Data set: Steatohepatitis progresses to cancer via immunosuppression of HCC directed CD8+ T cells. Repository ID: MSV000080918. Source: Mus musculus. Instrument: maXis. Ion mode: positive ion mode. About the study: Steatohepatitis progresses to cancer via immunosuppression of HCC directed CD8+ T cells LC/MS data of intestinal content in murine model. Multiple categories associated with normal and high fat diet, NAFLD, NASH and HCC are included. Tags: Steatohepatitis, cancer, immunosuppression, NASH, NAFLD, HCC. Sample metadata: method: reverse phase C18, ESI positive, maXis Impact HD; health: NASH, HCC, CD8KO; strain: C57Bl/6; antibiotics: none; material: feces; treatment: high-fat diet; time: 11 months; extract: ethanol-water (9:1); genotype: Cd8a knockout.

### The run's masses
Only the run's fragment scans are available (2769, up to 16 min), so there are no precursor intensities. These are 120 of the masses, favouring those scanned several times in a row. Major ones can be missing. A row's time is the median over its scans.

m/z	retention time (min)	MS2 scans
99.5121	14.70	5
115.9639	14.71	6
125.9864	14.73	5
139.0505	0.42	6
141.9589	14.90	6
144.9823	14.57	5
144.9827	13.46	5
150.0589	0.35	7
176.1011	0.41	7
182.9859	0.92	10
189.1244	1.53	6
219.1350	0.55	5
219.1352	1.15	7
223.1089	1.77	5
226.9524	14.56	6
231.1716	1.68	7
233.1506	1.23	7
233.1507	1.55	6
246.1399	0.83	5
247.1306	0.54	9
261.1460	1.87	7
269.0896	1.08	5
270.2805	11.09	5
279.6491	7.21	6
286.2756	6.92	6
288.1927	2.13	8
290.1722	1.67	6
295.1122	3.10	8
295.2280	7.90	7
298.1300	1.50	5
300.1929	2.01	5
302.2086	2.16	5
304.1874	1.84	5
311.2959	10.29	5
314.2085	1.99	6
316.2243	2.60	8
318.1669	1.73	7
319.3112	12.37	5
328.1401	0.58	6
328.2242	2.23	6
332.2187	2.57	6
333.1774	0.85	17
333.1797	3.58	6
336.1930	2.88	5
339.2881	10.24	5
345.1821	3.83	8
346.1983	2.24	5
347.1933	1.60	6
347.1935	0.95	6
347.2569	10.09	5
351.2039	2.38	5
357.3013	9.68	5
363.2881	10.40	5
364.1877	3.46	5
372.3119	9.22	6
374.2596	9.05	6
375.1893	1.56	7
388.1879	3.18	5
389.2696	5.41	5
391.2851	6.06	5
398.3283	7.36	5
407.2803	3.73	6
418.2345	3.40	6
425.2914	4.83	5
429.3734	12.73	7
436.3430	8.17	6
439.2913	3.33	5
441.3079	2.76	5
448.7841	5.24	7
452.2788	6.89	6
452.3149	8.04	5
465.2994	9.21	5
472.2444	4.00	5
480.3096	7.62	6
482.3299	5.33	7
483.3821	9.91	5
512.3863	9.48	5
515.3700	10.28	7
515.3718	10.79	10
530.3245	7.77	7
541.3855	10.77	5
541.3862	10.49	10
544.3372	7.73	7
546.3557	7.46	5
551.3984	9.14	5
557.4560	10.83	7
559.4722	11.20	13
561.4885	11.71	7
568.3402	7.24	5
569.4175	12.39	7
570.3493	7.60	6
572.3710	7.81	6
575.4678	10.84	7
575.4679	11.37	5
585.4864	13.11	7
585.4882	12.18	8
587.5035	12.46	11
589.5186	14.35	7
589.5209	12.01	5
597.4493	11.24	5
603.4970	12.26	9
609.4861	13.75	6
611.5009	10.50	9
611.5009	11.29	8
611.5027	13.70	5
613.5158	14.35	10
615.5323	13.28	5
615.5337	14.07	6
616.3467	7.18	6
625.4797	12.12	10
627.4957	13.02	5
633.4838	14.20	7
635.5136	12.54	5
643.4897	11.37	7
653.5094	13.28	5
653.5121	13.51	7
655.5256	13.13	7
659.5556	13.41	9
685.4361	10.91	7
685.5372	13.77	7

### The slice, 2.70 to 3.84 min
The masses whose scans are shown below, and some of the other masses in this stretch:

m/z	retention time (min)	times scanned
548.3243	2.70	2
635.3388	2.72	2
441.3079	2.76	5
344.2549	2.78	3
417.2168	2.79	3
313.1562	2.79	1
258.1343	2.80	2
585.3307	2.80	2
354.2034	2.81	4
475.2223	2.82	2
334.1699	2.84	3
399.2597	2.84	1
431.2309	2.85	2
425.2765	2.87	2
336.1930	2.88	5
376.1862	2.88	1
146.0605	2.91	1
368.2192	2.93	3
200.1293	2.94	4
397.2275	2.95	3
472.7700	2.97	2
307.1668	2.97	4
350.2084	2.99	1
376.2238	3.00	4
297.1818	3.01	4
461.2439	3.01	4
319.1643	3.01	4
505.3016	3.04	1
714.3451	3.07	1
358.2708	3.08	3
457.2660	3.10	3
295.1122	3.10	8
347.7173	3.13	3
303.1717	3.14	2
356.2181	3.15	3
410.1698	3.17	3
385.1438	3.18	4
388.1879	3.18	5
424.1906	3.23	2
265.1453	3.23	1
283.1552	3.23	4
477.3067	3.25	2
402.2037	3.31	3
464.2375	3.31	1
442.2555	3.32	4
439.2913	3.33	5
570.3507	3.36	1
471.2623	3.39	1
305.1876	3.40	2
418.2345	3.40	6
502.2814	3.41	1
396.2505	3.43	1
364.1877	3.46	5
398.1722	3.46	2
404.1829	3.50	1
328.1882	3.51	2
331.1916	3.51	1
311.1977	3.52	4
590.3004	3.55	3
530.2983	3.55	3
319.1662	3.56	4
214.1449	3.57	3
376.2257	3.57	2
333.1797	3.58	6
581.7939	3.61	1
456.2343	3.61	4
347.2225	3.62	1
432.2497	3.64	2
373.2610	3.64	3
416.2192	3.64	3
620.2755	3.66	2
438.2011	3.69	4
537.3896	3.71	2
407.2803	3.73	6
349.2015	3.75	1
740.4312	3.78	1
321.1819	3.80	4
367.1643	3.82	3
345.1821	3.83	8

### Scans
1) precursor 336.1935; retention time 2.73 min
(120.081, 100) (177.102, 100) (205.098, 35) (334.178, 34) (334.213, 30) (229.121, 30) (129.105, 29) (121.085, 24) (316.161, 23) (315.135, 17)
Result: Ion C17H26N3O4+, likely [M+H]+ of C17H25N3O4; structure open. This scan alone may not settle the call.
Peak formulas, by exact mass:
- 205.098 = C11H13N2O2+
- 177.102 = C10H13N2O+
- 120.081 = C8H10N+
Possible structures for C17H25N3O4 [M+H]+ (probability):
- Phe-Gly-Leu, CC(C)CC(NC(=O)CNC(=O)C(N)Cc1ccccc1)C(=O)O, p=11%
- Gly-Phe-Leu, CC(C)CC(NC(=O)C(Cc1ccccc1)NC(=O)CN)C(=O)O, p=4%
- Phe-Gly-Ile, CCC(C)C(NC(=O)CNC(=O)C(N)Cc1ccccc1)C(=O)O, p=3%
- Leu-Gly-Phe, CC(C)CC(N)C(=O)NCC(=O)NC(Cc1ccccc1)C(=O)O, p=3%
- other, p=79%

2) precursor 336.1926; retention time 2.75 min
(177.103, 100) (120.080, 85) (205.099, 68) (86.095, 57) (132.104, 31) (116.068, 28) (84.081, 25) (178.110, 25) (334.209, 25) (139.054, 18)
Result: Ion formula probably C17H26N3O4+.
Peak formulas, by exact mass:
- 177.103 = C10H13N2O+
- 139.054 = C11H7+
- 132.104 = C6H14NO2+
- 120.080 = C8H10N+
- 84.081 = C5H10N+
Possible structures for C17H25N3O4 [M+H]+ (probability):
- Leu-Gly-Phe, CC(C)CC(N)C(=O)NCC(=O)NC(Cc1ccccc1)C(=O)O, p=19%
- Phe-Gly-Leu, CC(C)CC(NC(=O)CNC(=O)C(N)Cc1ccccc1)C(=O)O, p=10%
- Gly-Phe-Leu, CC(C)CC(NC(=O)C(Cc1ccccc1)NC(=O)CN)C(=O)O, p=9%
- Gly-Phe-Ile, CCC(C)C(NC(=O)C(Cc1ccccc1)NC(=O)CN)C(=O)O, p=4%
- Phe-Gly-Ile, CCC(C)C(NC(=O)CNC(=O)C(N)Cc1ccccc1)C(=O)O, p=3%
- other, p=55%

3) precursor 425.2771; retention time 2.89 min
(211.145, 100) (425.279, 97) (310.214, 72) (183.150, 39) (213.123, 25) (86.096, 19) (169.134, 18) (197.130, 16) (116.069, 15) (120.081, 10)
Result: Ion C21H37N4O5+, likely [M+H]+ of C21H36N4O5; structure open.
Peak formulas, by exact mass:
- 425.279 = C21H37N4O5+ (precursor)
- 310.214 = C16H28N3O3+
- 213.123 = C10H17N2O3+
- 211.145 = C11H19N2O2+
- 197.130 = C10H17N2O2+
- 183.150 = C10H19N2O+
- 169.134 = C9H17N2O+
- 120.081 = C8H10N+
- 86.096 = C5H12N+
Possible structures for C21H36N4O5 [M+H]+ (probability):
- CC(C)CC(N)C(=O)N1CCCC1C(=O)NC(C(=O)N1CCCC1C(=O)O)C(C)C (in silico), p=7%
- CCC(C)C(N)C(=O)N1CCCC1C(=O)NC(C(=O)N1CCCC1C(=O)O)C(C)C (in silico), p=5%
- other, p=88%

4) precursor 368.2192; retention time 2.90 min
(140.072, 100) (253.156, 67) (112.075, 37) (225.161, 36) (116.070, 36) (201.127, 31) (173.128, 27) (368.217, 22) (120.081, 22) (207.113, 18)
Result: Ion C18H30N3O5+, likely [M+H]+ of C18H29N3O5; structure open. Likely class: Polypeptides.
Peak formulas, by exact mass:
- 368.217 = C18H30N3O5+ (precursor)
- 253.156 = C13H21N2O3+
- 225.161 = C12H21N2O2+
- 207.113 = C11H15N2O2+
- 201.127 = C14H17O+
- 173.128 = C8H17N2O2+
- 140.072 = C7H10NO2+
- 120.081 = C8H10N+
- 116.070 = C5H10NO2+
- 112.075 = C6H10NO+
Possible structures for C18H29N3O5 [M+H]+ (probability):
- CCC(C)C(NC(=O)C1CCCN1C(C)=O)C(=O)N1CCCC1C(=O)O (in silico), p=9%
- CC(=O)N1CCCC1C(=O)NC(CC(C)C)C(=O)N1CCCC1C(=O)O (in silico), p=8%
- other, p=83%

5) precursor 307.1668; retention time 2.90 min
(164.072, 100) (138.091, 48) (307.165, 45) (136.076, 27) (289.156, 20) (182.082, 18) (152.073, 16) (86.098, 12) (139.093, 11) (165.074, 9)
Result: Ion formula C16H23N2O4+; adduct and structure open.
Peak formulas, by exact mass:
- 307.165 = C16H23N2O4+ (precursor)
- 289.156 = C16H21N2O3+ (loss of H2O)
- 182.082 = C9H12NO3+
- 164.072 = C9H10NO2+
- 138.091 = C8H12NO+
- 136.076 = C8H10NO+

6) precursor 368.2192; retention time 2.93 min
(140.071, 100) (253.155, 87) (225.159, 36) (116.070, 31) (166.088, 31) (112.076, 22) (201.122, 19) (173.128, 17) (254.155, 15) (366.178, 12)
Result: Ion C18H30N3O5+, likely [M+H]+ of C18H29N3O5; structure open.
Peak formulas, by exact mass:
- 254.155 = C17H20NO+
- 253.155 = C13H21N2O3+
- 225.159 = C12H21N2O2+
- 201.122 = C9H17N2O3+
- 173.128 = C8H17N2O2+
- 166.088 = C9H12NO2+
- 140.071 = C7H10NO2+
- 116.070 = C5H10NO2+
- 112.076 = C6H10NO+
Possible structures for C18H29N3O5 [M+H]+ (probability):
- CCC(C)C(NC(=O)C1CCCN1C(C)=O)C(=O)N1CCCC1C(=O)O (in silico), p=9%
- CC(=O)N1CCCC1C(=O)NC(CC(C)C)C(=O)N1CCCC1C(=O)O (in silico), p=8%
- other, p=83%

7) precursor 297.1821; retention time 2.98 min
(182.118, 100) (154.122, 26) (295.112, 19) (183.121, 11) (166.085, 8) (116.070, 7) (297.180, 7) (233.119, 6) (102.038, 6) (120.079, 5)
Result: Ion C15H25N2O4+, likely [M+H]+ of C15H24N2O4; structure open.
Peak formulas, by exact mass:
- 297.180 = C15H25N2O4+ (precursor)
- 233.119 = C14H17O3+
- 182.118 = C10H16NO2+
- 166.085 = C9H12NO2+
- 154.122 = C9H16NO+
- 120.079 = C8H10N+
- 116.070 = C5H10NO2+

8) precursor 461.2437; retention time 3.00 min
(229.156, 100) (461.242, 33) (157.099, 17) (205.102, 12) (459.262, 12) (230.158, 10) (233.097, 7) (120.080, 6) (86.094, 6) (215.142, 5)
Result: Ion C20H37N4O6S+, likely [M+H]+ of C20H36N4O6S; structure open. Likely class: Carboxylic acids and derivatives.
Peak formulas, by exact mass:
- 461.242 = C20H37N4O6S+ (precursor)
- 229.156 = C11H21N2O3+
- 215.142 = C15H19O+
- 120.080 = C8H10N+
Possible structures for C20H36N4O6S [M+H]+ (probability):
- CCC(C)C(NC(=O)C1CCCN1C(=O)C(CCSC)NC(=O)C(N)C(C)O)C(=O)O (in silico), p=13%
- CSCCC(NC(=O)C(N)C(C)O)C(=O)N1CCCC1C(=O)NC(CC(C)C)C(=O)O (in silico), p=6%
- other, p=81%

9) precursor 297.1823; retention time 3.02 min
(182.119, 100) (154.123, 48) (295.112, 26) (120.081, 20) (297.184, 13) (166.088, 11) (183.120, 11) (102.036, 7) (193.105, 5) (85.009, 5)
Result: Ion C15H25N2O4+, likely [M+H]+ of C15H24N2O4; structure open.
Peak formulas, by exact mass:
- 297.184 = C15H25N2O4+ (precursor)
- 182.119 = C10H16NO2+
- 166.088 = C9H12NO2+
- 154.123 = C9H16NO+
- 120.081 = C8H10N+
- 102.036 = C7H4N+

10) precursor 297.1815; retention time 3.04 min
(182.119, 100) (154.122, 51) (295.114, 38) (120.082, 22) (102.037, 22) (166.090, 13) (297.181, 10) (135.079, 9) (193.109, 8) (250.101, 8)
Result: Ion C15H25N2O4+, likely [M+H]+ of C15H24N2O4; structure open.
Peak formulas, by exact mass:
- 297.181 = C15H25N2O4+ (precursor)
- 182.119 = C10H16NO2+
- 154.122 = C9H16NO+
- 135.079 = C9H11O+
- 120.082 = C8H10N+

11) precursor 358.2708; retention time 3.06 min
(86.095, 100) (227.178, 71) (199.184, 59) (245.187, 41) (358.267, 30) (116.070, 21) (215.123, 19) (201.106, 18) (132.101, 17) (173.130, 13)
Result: Ion formula C18H36N3O4+; adduct and structure open.
Peak formulas, by exact mass:
- 358.267 = C18H36N3O4+ (precursor)
- 245.187 = C12H25N2O3+
- 227.178 = C17H23+
- 173.130 = C8H17N2O2+
- 132.101 = C6H14NO2+
- 116.070 = C5H10NO2+
- 86.095 = C5H12N+
Possible structures for C18H35N3O4 [M+H]+ (probability):
- Leu-leu-leu, CC(C)CC(N)C(=O)NC(CC(C)C)C(=O)NC(CC(C)C)C(=O)O, p=15%
- Ile-Ile-Ile, CCC(C)C(N)C(=O)NC(C(=O)NC(C(=O)O)C(C)CC)C(C)CC, p=9%
- Leu-Ile-Ile, CCC(C)C(NC(=O)C(NC(=O)C(N)CC(C)C)C(C)CC)C(=O)O, p=6%
- Ile-Leu-Leu, CCC(C)C(N)C(=O)NC(CC(C)C)C(=O)NC(CC(C)C)C(=O)O, p=5%
- Ile-Ile-Leu, CCC(C)C(N)C(=O)NC(C(=O)NC(CC(C)C)C(=O)O)C(C)CC, p=4%
- other, p=61%

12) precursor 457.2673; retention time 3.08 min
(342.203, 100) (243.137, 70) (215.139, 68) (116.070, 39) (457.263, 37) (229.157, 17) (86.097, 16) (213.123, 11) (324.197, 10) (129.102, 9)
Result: Ion C21H37N4O7+, likely [M+H]+ of C21H36N4O7; structure open. Likely class: Carboxylic acids and derivatives.
Peak formulas, by exact mass:
- 457.263 = C21H37N4O7+ (precursor)
- 342.203 = C16H28N3O5+
- 215.139 = C10H19N2O3+
- 213.123 = C10H17N2O3+
- 129.102 = C6H13N2O+
- 86.097 = C5H12N+
Possible structures for C21H36N4O7 [M+H]+ (probability):
- CC(C)CC(NC(=O)C(N)CCC(=O)O)C(=O)NC(C(=O)N1CCCC1C(=O)O)C(C)C (in silico), p=7%
- CCC(C)C(NC(=O)C(N)CCC(=O)O)C(=O)NC(C(=O)N1CCCC1C(=O)O)C(C)C (in silico), p=6%
- other, p=87%

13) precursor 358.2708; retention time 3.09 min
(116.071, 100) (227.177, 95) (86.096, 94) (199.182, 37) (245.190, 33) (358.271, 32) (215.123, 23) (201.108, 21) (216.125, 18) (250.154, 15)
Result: Ion C18H36N3O4+, likely [M+H]+ of C18H35N3O4; structure open.
Peak formulas, by exact mass:
- 358.271 = C18H36N3O4+ (precursor)
- 245.190 = C17H25O+
- 227.177 = C12H23N2O2+
- 216.125 = C10H18NO4+
- 199.182 = C11H23N2O+
- 116.071 = C5H10NO2+
- 86.096 = C5H12N+

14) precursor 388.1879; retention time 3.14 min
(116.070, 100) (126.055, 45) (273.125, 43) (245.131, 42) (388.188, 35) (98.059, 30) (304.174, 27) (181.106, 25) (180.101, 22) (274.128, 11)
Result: Ion C20H26N3O5+, likely [M+H]+ of C20H25N3O5; structure open. Likely class: Carboxylic acids and derivatives.
Peak formulas, by exact mass:
- 388.188 = C20H26N3O5+ (precursor)
- 273.125 = C15H17N2O3+
- 181.106 = C7H17O5+
- 180.101 = C10H14NO2+
- 126.055 = C6H8NO2+
- 116.070 = C5H10NO2+
- 98.059 = C5H8NO+
Possible structures for C20H25N3O5 [M+H]+ (probability):
- O=CN1CCCC1C(=O)NC(Cc1ccccc1)C(=O)N1CCCC1C(=O)O (in silico), p=20%
- other, p=80%

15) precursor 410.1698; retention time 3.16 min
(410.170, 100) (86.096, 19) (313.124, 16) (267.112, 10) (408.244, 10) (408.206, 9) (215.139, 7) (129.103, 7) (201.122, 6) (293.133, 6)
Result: Elutes with scan 14, and the two masses fit one molecule, C20H25N3O5, as [M+H]+ there and [M+Na]+ here. That would make the ion C20H25N3NaO5+.
Peak formulas, by exact mass:
- 410.170 = C20H25N3NaO5+ (precursor)
- 293.133 = C14H22NaO5+
- 129.103 = C6H13N2O+
- 86.096 = C5H12N+

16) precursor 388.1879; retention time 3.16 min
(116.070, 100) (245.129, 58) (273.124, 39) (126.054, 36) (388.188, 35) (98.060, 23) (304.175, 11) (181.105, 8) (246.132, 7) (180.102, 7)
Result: Ion C20H26N3O5+, likely [M+H]+ of C20H25N3O5; structure open. Likely class: Carboxylic acids and derivatives.
Peak formulas, by exact mass:
- 388.188 = C20H26N3O5+ (precursor)
- 273.124 = C15H17N2O3+
- 245.129 = C14H17N2O2+
- 180.102 = C10H14NO2+
- 126.054 = C6H8NO2+
- 116.070 = C5H10NO2+
- 98.060 = C5H8NO+
Possible structures for C20H25N3O5 [M+H]+ (probability):
- O=CN1CCCC1C(=O)NC(Cc1ccccc1)C(=O)N1CCCC1C(=O)O (in silico), p=20%
- other, p=80%

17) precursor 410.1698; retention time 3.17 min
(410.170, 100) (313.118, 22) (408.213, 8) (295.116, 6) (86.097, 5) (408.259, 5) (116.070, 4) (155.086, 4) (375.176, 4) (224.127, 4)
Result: Elutes with scan 14, and the two masses fit one molecule, C20H25N3O5, as [M+H]+ there and [M+Na]+ here. That would make the ion C20H25N3NaO5+.
Peak formulas, by exact mass:
- 410.170 = C20H25N3NaO5+ (precursor)
- 155.086 = C12H11+
- 116.070 = C5H10NO2+
- 86.097 = C5H12N+

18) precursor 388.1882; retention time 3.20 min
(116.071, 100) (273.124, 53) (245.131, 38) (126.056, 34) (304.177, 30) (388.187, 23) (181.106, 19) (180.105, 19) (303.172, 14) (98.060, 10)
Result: Ion C20H26N3O5+, likely [M+H]+ of C20H25N3O5; structure open. Likely class: Carboxylic acids and derivatives.
Peak formulas, by exact mass:
- 388.187 = C20H26N3O5+ (precursor)
- 303.172 = C17H23N2O3+ (loss of C3H3NO2)
- 273.124 = C15H17N2O3+
- 181.106 = C7H17O5+
- 126.056 = C6H8NO2+
- 116.071 = C5H10NO2+
- 98.060 = C5H8NO+
Possible structures for C20H25N3O5 [M+H]+ (probability):
- O=CN1CCCC1C(=O)NC(Cc1ccccc1)C(=O)N1CCCC1C(=O)O (in silico), p=20%
- other, p=80%

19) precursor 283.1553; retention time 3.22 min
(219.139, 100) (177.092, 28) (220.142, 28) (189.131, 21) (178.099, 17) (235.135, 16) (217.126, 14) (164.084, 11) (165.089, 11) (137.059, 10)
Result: Ion C15H23O5+, likely [M+H]+ of C15H22O5; structure open.
Peak formulas, by exact mass:
- 235.135 = C14H19O3+ (loss of CH4O2)
- 219.139 = C14H19O2+ (loss of CH2O2 + H2O)
- 177.092 = C11H13O2+
- 137.059 = C8H9O2+

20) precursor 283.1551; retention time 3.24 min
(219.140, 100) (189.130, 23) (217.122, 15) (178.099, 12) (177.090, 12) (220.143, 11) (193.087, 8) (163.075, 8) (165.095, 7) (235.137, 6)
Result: Ion C15H23O5+, likely [M+H]+ of C15H22O5; structure open.
Peak formulas, by exact mass:
- 219.140 = C14H19O2+ (loss of CH2O2 + H2O)
- 217.122 = C14H17O2+
- 193.087 = C11H13O3+ (loss of C4H10O2)
- 189.130 = C13H17O+ (loss of C2H6O4)
- 177.090 = C11H13O2+
- 163.075 = C10H11O2+

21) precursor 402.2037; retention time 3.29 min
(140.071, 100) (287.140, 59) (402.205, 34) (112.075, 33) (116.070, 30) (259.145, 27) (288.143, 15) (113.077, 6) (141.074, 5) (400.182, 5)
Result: Ion C21H28N3O5+, likely [M+H]+ of C21H27N3O5; structure open.
Peak formulas, by exact mass:
- 402.205 = C21H28N3O5+ (precursor)
- 287.140 = C16H19N2O3+
- 259.145 = C15H19N2O2+
- 140.071 = C7H10NO2+
- 116.070 = C5H10NO2+
- 112.075 = C6H10NO+
Possible structures for C21H27N3O5 [M+H]+ (probability):
- CC(=O)N1CCCC1C(=O)NC(Cc1ccccc1)C(=O)N1CCCC1C(=O)O (in silico), p=23%
- other, p=77%

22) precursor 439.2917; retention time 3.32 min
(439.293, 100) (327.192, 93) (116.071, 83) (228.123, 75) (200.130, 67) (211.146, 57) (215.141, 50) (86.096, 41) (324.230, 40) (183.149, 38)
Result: Ion C22H39N4O5+, likely [M+H]+ of C22H38N4O5; structure open. Likely class: Polypeptides.
Peak formulas, by exact mass:
- 439.293 = C22H39N4O5+ (precursor)
- 324.230 = C17H30N3O3+
- 228.123 = C11H18NO4+
- 215.141 = C10H19N2O3+
- 200.130 = C10H18NO3+
- 183.149 = C10H19N2O+
- 116.071 = C5H10NO2+
- 86.096 = C5H12N+

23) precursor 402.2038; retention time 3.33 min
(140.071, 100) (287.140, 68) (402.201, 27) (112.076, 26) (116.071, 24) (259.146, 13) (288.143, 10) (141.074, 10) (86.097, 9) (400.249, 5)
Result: Ion C21H28N3O5+, likely [M+H]+ of C21H27N3O5; structure open.
Peak formulas, by exact mass:
- 402.201 = C21H28N3O5+ (precursor)
- 287.140 = C16H19N2O3+
- 259.146 = C15H19N2O2+
- 140.071 = C7H10NO2+
- 116.071 = C5H10NO2+
- 112.076 = C6H10NO+
- 86.097 = C5H12N+
Possible structures for C21H27N3O5 [M+H]+ (probability):
- CC(=O)N1CCCC1C(=O)NC(Cc1ccccc1)C(=O)N1CCCC1C(=O)O (in silico), p=23%
- other, p=77%

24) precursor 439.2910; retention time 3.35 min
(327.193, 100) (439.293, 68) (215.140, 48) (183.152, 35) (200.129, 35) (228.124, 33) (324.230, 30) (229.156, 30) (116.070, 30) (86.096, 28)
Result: Ion C22H39N4O5+, likely [M+H]+ of C22H38N4O5; structure open. Likely class: Polypeptides. This scan alone may not settle the call.
Peak formulas, by exact mass:
- 439.293 = C22H39N4O5+ (precursor)
- 324.230 = C17H30N3O3+
- 229.156 = C11H21N2O3+
- 228.124 = C11H18NO4+
- 215.140 = C10H19N2O3+
- 200.129 = C10H18NO3+
- 116.070 = C5H10NO2+
- 86.096 = C5H12N+

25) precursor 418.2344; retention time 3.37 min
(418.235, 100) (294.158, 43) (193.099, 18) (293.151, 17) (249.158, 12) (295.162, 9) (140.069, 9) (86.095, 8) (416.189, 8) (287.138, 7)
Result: Ion formula probably C20H33N3NaO5+. This ion alone may not settle the call.
Peak formulas, by exact mass:
- 418.235 = C20H33N3NaO5+ (precursor)
- 294.158 = C18H20N3O+
- 140.069 = C5H11NNaO2+

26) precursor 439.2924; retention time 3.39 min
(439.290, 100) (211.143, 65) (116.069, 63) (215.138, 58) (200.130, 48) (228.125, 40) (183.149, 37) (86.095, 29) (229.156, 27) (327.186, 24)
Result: Ion C22H39N4O5+, likely [M+H]+ of C22H38N4O5; structure open. Likely class: Polypeptides. This scan alone may not settle the call.
Peak formulas, by exact mass:
- 439.290 = C22H39N4O5+ (precursor)
- 215.138 = C10H19N2O3+
- 211.143 = C11H19N2O2+
- 200.130 = C10H18NO3+
- 183.149 = C10H19N2O+
- 86.095 = C5H12N+
Possible structures for C22H38N4O5 [M+H]+ (probability):
- CCC(C)C(N)C(=O)N1CCCC1C(=O)NC(CC(C)C)C(=O)N1CCCC1C(=O)O (in silico), p=4%
- CC(C)CC(N)C(=O)N1CCCC1C(=O)NC(CC(C)C)C(=O)N1CCCC1C(=O)O (in silico), p=4%
- CCC(C)C(NC(=O)C1CCCN1C(=O)C(N)CC(C)C)C(=O)N1CCCC1C(=O)O (in silico), p=3%
- other, p=89%

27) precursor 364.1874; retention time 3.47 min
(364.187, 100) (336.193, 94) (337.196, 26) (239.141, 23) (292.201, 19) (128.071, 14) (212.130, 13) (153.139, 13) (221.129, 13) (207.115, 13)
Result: Ion formula C18H26N3O5+; adduct and structure open.
Peak formulas, by exact mass:
- 364.187 = C18H26N3O5+ (precursor)
- 336.193 = C17H26N3O4+ (loss of CO)
- 292.201 = C16H26N3O2+ (loss of C2O3)
- 221.129 = C12H17N2O2+
- 212.130 = C11H18NO3+
- 207.115 = C16H15+
- 153.139 = C9H17N2+
- 128.071 = C6H10NO2+

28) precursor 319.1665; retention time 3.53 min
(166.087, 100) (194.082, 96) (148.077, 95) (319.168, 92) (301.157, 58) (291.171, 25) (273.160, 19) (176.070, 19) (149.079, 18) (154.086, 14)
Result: Ion C17H23N2O4+, likely [M+H]+ of C17H22N2O4; structure open.
Peak formulas, by exact mass:
- 319.168 = C17H23N2O4+ (precursor)
- 301.157 = C17H21N2O3+ (loss of H2O)
- 291.171 = C16H23N2O3+ (loss of CO)
- 273.160 = C16H21N2O2+ (loss of CH2O2)
- 194.082 = C10H12NO3+
- 176.070 = C10H10NO2+
- 166.087 = C9H12NO2+
- 154.086 = C8H12NO2+
- 148.077 = C9H10NO+

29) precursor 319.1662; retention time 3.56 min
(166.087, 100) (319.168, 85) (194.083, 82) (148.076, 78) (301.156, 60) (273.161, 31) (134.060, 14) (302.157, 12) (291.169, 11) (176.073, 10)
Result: Ion C17H23N2O4+, likely [M+H]+ of C17H22N2O4; structure open.
Peak formulas, by exact mass:
- 319.168 = C17H23N2O4+ (precursor)
- 301.156 = C17H21N2O3+ (loss of H2O)
- 291.169 = C16H23N2O3+ (loss of CO)
- 273.161 = C16H21N2O2+ (loss of CH2O2)
- 194.083 = C10H12NO3+
- 166.087 = C9H12NO2+
- 148.076 = C9H10NO+
- 134.060 = C8H8NO+

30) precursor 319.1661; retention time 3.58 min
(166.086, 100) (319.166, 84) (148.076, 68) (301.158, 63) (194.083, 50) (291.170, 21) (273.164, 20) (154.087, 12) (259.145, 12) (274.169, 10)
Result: Ion C17H23N2O4+, likely [M+H]+ of C17H22N2O4; structure open.
Peak formulas, by exact mass:
- 319.166 = C17H23N2O4+ (precursor)
- 301.158 = C17H21N2O3+ (loss of H2O)
- 291.170 = C16H23N2O3+ (loss of CO)
- 259.145 = C15H19N2O2+ (loss of C2H4O2)
- 194.083 = C10H12NO3+
- 166.086 = C9H12NO2+
- 154.087 = C8H12NO2+
- 148.076 = C9H10NO+

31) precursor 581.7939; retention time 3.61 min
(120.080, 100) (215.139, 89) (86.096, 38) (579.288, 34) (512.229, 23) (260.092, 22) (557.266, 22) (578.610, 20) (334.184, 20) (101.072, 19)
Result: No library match. No formula scored well. By mass alone: 101.072 C4H9N2O+, 86.096 C5H12N+.

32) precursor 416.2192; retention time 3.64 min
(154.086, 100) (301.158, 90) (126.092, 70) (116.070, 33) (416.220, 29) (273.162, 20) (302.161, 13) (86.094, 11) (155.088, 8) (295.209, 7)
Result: Ion C22H30N3O5+, likely [M+H]+ of C22H29N3O5; structure open.
Peak formulas, by exact mass:
- 416.220 = C22H30N3O5+ (precursor)
- 295.209 = C21H27O+
- 154.086 = C8H12NO2+
- 126.092 = C7H12NO+
- 116.070 = C5H10NO2+

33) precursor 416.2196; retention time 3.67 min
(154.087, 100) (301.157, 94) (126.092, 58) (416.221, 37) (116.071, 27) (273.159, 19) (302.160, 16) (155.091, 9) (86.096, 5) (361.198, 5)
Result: Ion C22H30N3O5+, likely [M+H]+ of C22H29N3O5; structure open.
Peak formulas, by exact mass:
- 416.221 = C22H30N3O5+ (precursor)
- 361.198 = C21H29O5+ (loss of CHN3)
- 273.159 = C16H21N2O2+
- 154.087 = C8H12NO2+
- 126.092 = C7H12NO+
- 116.071 = C5H10NO2+
- 86.096 = C5H12N+

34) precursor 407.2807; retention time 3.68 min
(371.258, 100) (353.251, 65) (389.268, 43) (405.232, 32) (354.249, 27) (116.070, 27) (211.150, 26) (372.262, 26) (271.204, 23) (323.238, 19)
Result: Ion formula C24H39O5+; adduct and structure open. Likely class: Steroids and steroid derivatives.
Peak formulas, by exact mass:
- 389.268 = C24H37O4+ (loss of H2O)
- 371.258 = C24H35O3+ (loss of 2 H2O)
- 353.251 = C24H33O2+ (loss of 3 H2O)
- 323.238 = C23H31O+
- 271.204 = C19H27O+
- 211.150 = C16H19+

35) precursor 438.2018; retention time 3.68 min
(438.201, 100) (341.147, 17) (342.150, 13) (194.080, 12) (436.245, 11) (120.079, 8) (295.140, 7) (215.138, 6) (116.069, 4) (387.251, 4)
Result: Appears at about the same time as scan 32, and the two masses fit one molecule, C22H29N3O5, as [M+H]+ there and [M+Na]+ here. That would make the ion C22H29N3NaO5+.
Peak formulas, by exact mass:
- 438.201 = C22H29N3NaO5+ (precursor)
- 120.079 = C6H11NNa+
- 116.069 = C5H10NO2+

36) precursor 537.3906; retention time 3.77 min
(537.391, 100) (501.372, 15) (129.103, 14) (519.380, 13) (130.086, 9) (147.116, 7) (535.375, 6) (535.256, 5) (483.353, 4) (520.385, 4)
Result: Ion C30H53N2O6+, likely [M+H]+ of C30H52N2O6; structure open. Likely class: Steroids and steroid derivatives.
Peak formulas, by exact mass:
- 537.391 = C30H53N2O6+ (precursor)
- 519.380 = C30H51N2O5+ (loss of H2O)
- 501.372 = C30H49N2O4+ (loss of 2 H2O)
- 147.116 = C11H15+
- 130.086 = C6H12NO2+
- 129.103 = C6H13N2O+

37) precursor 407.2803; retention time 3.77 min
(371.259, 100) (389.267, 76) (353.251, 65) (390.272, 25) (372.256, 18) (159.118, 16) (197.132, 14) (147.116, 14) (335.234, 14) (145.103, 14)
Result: Ion formula C24H39O5+; adduct and structure open. Likely class: Steroids and steroid derivatives.
Peak formulas, by exact mass:
- 389.267 = C24H37O4+ (loss of H2O)
- 371.259 = C24H35O3+ (loss of 2 H2O)
- 353.251 = C24H33O2+ (loss of 3 H2O)
- 335.234 = C24H31O+
- 197.132 = C15H17+
- 159.118 = C12H15+
- 147.116 = C11H15+
- 145.103 = C11H13+

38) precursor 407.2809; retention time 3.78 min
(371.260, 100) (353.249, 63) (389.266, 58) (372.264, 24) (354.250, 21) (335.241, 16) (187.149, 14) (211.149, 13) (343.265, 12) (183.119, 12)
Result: Ion formula C24H39O5+; adduct and structure open. Likely class: Steroids and steroid derivatives.
Peak formulas, by exact mass:
- 389.266 = C24H37O4+ (loss of H2O)
- 371.260 = C24H35O3+ (loss of 2 H2O)
- 353.249 = C24H33O2+ (loss of 3 H2O)
- 343.265 = C23H35O2+ (loss of CH2O2 + H2O)
- 335.241 = C24H31O+
- 211.149 = C16H19+
- 187.149 = C14H19+
- 183.119 = C14H15+

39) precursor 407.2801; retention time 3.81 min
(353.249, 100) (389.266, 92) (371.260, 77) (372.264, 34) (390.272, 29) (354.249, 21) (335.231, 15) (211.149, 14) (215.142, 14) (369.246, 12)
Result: Ion formula C24H39O5+; adduct and structure open.
Peak formulas, by exact mass:
- 389.266 = C24H37O4+ (loss of H2O)
- 371.260 = C24H35O3+ (loss of 2 H2O)
- 353.249 = C24H33O2+ (loss of 3 H2O)
- 215.142 = C15H19O+
- 211.149 = C16H19+

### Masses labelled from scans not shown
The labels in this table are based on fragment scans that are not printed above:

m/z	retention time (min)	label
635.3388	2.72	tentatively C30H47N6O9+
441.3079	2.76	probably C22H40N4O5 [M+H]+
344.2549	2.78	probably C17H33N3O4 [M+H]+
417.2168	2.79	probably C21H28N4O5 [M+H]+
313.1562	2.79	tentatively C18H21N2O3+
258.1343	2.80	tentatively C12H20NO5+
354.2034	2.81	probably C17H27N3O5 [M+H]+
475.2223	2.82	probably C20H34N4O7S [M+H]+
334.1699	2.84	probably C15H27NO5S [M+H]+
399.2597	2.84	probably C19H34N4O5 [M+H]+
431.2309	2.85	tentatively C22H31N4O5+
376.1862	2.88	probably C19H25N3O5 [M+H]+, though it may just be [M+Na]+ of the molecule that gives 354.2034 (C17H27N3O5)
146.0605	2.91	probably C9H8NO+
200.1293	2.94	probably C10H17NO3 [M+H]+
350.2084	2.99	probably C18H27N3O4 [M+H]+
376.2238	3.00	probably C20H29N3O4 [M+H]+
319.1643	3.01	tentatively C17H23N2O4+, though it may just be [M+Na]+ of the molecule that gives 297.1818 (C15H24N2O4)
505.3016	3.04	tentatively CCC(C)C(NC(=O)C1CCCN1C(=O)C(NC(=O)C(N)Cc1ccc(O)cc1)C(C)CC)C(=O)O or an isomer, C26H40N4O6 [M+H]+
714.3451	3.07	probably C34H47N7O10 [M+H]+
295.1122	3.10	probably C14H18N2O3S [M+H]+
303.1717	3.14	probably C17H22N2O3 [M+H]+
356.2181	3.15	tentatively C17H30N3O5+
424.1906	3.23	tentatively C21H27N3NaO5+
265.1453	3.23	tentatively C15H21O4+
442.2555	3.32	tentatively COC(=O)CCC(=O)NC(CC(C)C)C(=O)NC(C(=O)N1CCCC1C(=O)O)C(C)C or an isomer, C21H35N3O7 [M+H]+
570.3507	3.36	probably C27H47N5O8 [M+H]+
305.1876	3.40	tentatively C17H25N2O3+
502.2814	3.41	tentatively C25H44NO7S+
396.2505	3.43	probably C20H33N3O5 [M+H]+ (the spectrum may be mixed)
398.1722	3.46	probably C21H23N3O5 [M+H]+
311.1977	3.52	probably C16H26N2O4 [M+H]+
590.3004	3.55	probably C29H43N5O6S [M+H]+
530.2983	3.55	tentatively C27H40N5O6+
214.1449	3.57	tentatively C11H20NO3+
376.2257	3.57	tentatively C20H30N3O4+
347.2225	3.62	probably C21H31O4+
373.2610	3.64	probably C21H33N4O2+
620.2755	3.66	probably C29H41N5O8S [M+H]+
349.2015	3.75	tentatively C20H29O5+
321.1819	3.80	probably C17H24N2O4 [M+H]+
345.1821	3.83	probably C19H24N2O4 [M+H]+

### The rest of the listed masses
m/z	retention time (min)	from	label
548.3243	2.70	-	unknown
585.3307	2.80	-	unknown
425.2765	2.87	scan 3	probably C21H36N4O5 [M+H]+
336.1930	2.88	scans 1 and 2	probably C17H25N3O4 [M+H]+
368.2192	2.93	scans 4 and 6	probably C18H29N3O5 [M+H]+
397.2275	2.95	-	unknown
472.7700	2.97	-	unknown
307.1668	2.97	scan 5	C16H23N2O4+
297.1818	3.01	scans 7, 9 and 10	probably C15H24N2O4 [M+H]+
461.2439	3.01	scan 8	probably C20H36N4O6S [M+H]+
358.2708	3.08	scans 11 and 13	probably C18H35N3O4 [M+H]+
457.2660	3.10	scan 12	probably C21H36N4O7 [M+H]+
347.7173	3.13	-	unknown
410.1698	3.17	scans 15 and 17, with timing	probably [M+Na]+ of the molecule that gives 388.1879 (C20H25N3O5)
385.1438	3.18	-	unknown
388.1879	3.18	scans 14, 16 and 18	probably C20H25N3O5 [M+H]+
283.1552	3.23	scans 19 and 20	probably C15H22O5 [M+H]+
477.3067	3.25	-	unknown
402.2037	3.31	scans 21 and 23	probably C21H27N3O5 [M+H]+
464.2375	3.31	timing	probably [M+Na]+ of the molecule that gives 442.2555 (C21H35N3O7)
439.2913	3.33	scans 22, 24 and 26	probably C22H38N4O5 [M+H]+
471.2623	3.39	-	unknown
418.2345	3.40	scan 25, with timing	probably [M+Na]+ of the molecule that gives 396.2505 (C20H33N3O5)
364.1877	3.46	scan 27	C18H26N3O5+
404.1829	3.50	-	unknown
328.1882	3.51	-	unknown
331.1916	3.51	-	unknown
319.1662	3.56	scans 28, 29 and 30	probably C17H22N2O4 [M+H]+
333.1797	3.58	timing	probably [M+Na]+ of the molecule that gives 311.1977 (C16H26N2O4)
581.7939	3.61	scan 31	unknown
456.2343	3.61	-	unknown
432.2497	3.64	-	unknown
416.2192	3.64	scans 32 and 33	probably C22H29N3O5 [M+H]+
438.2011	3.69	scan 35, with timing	probably [M+Na]+ of the molecule that gives 416.2192 (C22H29N3O5)
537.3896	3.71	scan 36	probably C30H52N2O6 [M+H]+
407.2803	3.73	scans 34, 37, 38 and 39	C24H39O5+
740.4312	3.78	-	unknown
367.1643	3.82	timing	probably [M+Na]+ of the molecule that gives 345.1821 (C19H24N2O4)

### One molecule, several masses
- At 3.18 min, 2 masses probably come from one molecule, C20H25N3O5: 388.1879 [M+H]+ and 410.1698 [M+Na]+.
- At 3.32 min, 2 masses probably come from one molecule, tentatively COC(=O)CCC(=O)NC(CC(C)C)C(=O)NC(C(=O)N1CCCC1C(=O)O)C(C)C or an isomer (C21H35N3O7): 442.2555 [M+H]+ and 464.2375 [M+Na]+.
- At 3.43 min, 2 masses probably come from one molecule, C20H33N3O5: 396.2505 [M+H]+ and 418.2345 [M+Na]+.
- At 3.52 min, 2 masses probably come from one molecule, C16H26N2O4: 311.1977 [M+H]+ and 333.1797 [M+Na]+.
- At 3.64 min, 2 masses probably come from one molecule, C22H29N3O5: 416.2192 [M+H]+ and 438.2011 [M+Na]+.
- At 3.83 min, 2 masses probably come from one molecule, C19H24N2O4: 345.1821 [M+H]+ and 367.1643 [M+Na]+.